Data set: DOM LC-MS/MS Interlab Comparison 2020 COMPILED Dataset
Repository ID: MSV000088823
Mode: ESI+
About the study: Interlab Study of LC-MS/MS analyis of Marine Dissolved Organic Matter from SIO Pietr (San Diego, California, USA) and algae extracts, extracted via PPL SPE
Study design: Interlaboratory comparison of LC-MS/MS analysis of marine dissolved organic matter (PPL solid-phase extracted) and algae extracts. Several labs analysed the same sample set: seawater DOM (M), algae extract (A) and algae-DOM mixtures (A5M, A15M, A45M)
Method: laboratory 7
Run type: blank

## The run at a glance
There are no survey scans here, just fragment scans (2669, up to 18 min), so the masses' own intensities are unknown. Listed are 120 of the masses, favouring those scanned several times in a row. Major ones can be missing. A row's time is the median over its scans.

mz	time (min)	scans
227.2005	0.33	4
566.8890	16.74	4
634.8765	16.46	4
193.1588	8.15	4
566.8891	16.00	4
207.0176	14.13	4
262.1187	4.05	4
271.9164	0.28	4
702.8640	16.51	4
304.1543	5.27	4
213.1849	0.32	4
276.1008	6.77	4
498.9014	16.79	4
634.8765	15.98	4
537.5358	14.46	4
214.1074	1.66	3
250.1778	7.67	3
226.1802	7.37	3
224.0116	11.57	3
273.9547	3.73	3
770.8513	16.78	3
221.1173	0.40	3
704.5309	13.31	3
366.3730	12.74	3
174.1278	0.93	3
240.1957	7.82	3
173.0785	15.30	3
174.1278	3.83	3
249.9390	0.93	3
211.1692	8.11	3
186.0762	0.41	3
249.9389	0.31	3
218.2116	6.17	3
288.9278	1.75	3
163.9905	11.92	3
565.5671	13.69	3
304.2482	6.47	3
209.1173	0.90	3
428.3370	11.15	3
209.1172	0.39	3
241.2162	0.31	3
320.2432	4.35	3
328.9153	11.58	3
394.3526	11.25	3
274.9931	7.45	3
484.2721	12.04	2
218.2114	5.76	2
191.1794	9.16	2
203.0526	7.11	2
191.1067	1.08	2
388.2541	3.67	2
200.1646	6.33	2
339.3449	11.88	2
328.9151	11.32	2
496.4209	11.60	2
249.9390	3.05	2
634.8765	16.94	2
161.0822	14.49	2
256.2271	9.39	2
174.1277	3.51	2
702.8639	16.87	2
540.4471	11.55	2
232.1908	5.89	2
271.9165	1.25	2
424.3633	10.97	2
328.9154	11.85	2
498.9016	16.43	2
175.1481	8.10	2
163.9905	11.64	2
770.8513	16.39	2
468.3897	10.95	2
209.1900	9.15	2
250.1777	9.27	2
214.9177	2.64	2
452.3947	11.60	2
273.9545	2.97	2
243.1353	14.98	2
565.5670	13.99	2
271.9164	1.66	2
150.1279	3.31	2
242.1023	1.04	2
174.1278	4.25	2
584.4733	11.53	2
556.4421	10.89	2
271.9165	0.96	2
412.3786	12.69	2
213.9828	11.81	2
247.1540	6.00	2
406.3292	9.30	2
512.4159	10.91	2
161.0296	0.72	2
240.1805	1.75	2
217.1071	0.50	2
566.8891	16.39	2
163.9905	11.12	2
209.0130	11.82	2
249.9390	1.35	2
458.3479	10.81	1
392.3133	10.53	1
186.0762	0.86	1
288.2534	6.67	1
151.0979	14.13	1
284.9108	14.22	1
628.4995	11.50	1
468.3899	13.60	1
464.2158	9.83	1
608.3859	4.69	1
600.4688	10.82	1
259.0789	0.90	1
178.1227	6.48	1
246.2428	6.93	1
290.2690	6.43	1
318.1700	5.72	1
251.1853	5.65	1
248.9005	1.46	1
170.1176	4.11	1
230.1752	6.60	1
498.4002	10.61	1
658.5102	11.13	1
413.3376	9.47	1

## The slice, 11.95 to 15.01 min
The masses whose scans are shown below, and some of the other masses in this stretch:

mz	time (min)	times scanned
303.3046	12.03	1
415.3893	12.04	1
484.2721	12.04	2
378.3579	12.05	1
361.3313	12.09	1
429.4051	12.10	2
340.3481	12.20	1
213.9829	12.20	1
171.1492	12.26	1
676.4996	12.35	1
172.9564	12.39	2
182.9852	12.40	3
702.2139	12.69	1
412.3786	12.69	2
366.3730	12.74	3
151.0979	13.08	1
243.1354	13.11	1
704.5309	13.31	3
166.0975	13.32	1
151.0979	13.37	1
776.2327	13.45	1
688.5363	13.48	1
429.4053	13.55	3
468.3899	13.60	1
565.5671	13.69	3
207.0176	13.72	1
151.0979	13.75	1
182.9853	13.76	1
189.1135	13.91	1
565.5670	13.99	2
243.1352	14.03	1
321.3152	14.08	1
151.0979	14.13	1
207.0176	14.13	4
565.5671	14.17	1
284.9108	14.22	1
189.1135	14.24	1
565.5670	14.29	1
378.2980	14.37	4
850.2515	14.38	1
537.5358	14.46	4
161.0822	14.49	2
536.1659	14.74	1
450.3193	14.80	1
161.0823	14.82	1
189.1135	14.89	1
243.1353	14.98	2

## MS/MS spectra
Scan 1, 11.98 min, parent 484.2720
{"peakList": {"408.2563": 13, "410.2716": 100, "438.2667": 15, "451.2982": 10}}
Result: Precursor loses CH2O2 to 438.2667, C2H2O3 to 410.2716.

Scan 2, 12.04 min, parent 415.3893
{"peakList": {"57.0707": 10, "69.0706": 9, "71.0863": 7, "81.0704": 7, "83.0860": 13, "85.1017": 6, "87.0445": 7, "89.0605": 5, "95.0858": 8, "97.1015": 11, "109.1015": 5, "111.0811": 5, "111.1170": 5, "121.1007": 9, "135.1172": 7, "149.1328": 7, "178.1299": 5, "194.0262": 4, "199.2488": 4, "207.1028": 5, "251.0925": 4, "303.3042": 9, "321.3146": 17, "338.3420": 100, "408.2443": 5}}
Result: Best ion formula, uncertain: C24H51N2O3+.

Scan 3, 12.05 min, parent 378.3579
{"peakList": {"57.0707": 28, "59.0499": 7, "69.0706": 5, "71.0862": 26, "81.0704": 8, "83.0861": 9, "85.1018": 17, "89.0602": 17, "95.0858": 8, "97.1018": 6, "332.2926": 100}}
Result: Tentatively 2-[2-(2-pentadecoxyethoxy)ethoxy]ethanol, CCCCCCCCCCCCCCCOCCOCCOCCO or a related isomer (C21H44O4, [M+NH4]+). This scan alone may not settle the call.

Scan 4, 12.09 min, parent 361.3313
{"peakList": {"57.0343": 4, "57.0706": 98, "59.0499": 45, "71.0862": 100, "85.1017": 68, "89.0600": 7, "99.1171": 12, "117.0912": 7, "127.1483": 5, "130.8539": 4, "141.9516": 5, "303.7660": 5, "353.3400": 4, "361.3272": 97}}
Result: Elutes with scan 3, and the two masses fit one molecule, C21H44O4, as [M+NH4]+ there and [M+H]+ here. Going by this scan only: Fragments with one fitting formula: 117.0912 C6H13O2+, 99.1171 C7H15+, 89.0600 C4H9O2+, 85.1017 C6H13+, 71.0862 C5H11+.

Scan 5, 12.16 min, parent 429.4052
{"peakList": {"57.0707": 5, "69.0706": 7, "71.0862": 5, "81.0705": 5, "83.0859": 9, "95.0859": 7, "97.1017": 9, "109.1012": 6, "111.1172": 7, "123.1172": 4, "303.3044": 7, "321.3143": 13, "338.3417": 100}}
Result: Precursor loses C3H9NO2 to 338.3417. Composition C25H53N2O3+; not identified further.

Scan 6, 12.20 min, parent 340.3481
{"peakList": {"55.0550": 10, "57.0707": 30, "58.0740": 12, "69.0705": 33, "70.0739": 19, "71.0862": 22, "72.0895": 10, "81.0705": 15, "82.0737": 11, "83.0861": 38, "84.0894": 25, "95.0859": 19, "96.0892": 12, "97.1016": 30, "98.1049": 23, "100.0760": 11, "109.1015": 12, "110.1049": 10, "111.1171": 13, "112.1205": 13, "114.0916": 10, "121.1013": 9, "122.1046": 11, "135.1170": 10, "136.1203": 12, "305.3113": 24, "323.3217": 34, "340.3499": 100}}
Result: Precursor loses NH3 to 323.3217, H2O + NH3 to 305.3113. Fragments with one fitting formula: 97.1016 C7H13+, 95.0859 C7H11+, 83.0861 C6H11+, 71.0862 C5H11+, 69.0705 C5H9+.

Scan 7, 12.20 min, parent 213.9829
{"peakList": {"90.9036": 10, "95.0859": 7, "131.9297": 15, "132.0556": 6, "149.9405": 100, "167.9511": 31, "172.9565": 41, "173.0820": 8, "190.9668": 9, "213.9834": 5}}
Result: Likely inorganic or metal-containing ion.

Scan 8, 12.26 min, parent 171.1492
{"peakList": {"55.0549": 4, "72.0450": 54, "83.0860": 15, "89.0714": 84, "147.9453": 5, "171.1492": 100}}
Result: Likely formula C9H18N2O ([M+H]+, ion C9H19N2O+).
Possible structures for C9H18N2O [M+H]+ (probability):
  3-Cyclohexyl-1,1-dimethylurea, CN(C)C(=O)NC1CCCCC1: 0.28
  not listed: 0.72

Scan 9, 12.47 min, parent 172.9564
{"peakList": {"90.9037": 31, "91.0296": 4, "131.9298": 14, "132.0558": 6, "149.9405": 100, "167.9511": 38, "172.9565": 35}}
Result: Likely inorganic or metal-containing ion.

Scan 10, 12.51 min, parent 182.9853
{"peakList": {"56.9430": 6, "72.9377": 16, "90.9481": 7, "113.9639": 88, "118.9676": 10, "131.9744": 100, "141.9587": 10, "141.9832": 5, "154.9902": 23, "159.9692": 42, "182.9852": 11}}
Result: Likely inorganic or metal-containing ion.

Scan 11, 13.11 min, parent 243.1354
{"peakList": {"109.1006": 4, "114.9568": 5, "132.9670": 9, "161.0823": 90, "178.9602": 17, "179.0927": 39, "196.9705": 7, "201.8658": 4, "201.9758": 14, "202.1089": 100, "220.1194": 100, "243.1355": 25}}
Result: Composition C12H15N6+; not identified further. This ion alone may not settle the call.

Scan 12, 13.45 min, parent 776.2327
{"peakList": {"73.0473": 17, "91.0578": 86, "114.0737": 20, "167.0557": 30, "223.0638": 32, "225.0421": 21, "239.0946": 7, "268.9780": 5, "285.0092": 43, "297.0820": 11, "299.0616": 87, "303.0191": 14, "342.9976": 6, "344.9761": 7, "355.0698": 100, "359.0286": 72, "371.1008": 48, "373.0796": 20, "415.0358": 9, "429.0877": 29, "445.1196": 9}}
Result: Likely siloxane background ion.

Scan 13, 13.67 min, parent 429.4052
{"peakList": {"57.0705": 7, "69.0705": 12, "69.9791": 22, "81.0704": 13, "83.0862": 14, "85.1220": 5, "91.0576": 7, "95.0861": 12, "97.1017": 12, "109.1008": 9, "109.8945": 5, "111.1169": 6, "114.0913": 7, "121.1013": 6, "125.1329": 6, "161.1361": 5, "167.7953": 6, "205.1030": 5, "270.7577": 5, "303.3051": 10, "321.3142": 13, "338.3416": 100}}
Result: Composition C25H53N2O3+; not identified further.

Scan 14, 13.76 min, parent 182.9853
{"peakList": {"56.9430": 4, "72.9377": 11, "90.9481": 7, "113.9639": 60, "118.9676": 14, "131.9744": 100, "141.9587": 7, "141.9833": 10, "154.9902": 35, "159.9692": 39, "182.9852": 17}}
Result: Likely inorganic or metal-containing ion.

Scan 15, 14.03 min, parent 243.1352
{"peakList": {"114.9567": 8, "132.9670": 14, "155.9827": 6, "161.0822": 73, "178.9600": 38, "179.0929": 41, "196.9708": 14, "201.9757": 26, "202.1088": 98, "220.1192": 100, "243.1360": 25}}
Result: Composition C12H15N6+; not identified further. This ion alone may not settle the call. Some main peaks are unassigned, so the spectrum may be mixed.

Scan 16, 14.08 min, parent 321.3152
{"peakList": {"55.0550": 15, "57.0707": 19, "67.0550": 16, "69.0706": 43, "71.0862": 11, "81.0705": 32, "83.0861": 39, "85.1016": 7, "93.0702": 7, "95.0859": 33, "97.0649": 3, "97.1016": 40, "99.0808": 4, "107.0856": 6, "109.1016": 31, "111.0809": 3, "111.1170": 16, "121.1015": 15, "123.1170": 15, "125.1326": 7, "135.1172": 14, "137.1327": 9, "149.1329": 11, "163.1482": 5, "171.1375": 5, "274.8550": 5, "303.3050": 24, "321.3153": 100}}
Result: Precursor loses H2O to 303.3050. Likely formula C22H42O2 ([M+H-H2O]+, ion C22H41O+).

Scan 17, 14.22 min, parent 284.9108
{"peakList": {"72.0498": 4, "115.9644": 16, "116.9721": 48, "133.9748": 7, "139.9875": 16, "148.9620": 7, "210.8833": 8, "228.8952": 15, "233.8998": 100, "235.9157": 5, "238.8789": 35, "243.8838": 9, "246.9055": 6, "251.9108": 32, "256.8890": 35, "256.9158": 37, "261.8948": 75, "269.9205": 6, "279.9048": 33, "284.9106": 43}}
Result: Likely inorganic or metal-containing ion.

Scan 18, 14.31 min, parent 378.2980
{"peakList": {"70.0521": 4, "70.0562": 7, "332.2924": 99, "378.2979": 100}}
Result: Precursor loses CH2O2 to 332.2924. Composition C21H41NNaO3+; not identified further. This scan alone may not settle the call.

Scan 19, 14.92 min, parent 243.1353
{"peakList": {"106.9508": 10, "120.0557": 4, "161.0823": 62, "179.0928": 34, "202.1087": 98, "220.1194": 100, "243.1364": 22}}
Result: Composition C12H15N6+; not identified further. This ion alone may not settle the call.

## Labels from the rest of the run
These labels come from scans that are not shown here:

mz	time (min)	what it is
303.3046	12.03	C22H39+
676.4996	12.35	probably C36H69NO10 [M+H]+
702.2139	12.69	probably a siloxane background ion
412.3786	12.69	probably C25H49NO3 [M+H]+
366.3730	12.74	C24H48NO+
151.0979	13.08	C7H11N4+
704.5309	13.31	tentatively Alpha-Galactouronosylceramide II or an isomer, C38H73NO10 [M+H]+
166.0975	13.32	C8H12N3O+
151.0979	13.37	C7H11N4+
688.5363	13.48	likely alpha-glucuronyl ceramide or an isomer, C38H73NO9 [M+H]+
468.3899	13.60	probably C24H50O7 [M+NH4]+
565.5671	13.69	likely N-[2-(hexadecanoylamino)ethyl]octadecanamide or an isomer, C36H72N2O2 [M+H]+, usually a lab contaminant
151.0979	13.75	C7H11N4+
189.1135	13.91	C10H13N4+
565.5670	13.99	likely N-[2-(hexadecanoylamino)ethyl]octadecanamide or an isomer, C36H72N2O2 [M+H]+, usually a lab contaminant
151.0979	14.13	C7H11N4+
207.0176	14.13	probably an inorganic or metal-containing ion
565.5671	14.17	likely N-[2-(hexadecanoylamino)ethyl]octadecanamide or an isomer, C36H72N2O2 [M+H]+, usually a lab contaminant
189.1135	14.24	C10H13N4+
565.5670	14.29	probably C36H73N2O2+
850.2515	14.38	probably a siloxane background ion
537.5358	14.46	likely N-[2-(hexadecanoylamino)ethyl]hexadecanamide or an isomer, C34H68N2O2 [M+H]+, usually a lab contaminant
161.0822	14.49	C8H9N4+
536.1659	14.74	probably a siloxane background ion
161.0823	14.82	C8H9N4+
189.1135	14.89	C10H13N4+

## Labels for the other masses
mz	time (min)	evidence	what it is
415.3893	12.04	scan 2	tentatively C24H51N2O3+
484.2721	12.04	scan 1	no label
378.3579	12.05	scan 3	tentatively 2-[2-(2-pentadecoxyethoxy)ethoxy]ethanol or an isomer, C21H44O4 [M+NH4]+, usually a lab contaminant
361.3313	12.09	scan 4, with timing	probably [M+H]+ of the molecule that gives 378.3579 (tentatively 2-[2-(2-pentadecoxyethoxy)ethoxy]ethanol or an isomer), usually a lab contaminant
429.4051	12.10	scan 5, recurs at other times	probably C25H53N2O3+ (perhaps background, or a peak's tail)
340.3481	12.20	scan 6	no label
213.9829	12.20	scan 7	probably an inorganic or metal-containing ion
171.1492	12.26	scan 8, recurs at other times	probably C9H18N2O [M+H]+ (perhaps background, or a peak's tail)
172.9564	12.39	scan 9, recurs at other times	probably an inorganic or metal-containing ion (perhaps background, or a peak's tail)
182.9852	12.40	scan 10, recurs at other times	probably an inorganic or metal-containing ion (perhaps background, or a peak's tail)
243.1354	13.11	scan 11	probably C12H15N6+
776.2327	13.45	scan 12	probably a siloxane background ion
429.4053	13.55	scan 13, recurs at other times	probably C25H53N2O3+ (perhaps background, or a peak's tail)
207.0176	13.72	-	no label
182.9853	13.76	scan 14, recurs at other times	probably an inorganic or metal-containing ion (perhaps background, or a peak's tail)
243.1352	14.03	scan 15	probably C12H15N6+ (the spectrum may be mixed)
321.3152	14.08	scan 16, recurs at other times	probably C22H42O2 [M+H-H2O]+ (perhaps background, or a peak's tail)
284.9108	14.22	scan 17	probably an inorganic or metal-containing ion
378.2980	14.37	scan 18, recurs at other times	probably C21H41NNaO3+ (perhaps background, or a peak's tail)
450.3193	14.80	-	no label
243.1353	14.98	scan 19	probably C12H15N6+

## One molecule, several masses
- At 12.05 min, 2 masses probably come from one molecule, tentatively 2-[2-(2-pentadecoxyethoxy)ethoxy]ethanol or an isomer (C21H44O4), usually a lab contaminant: 378.3579 [M+NH4]+ and 361.3313 [M+H]+.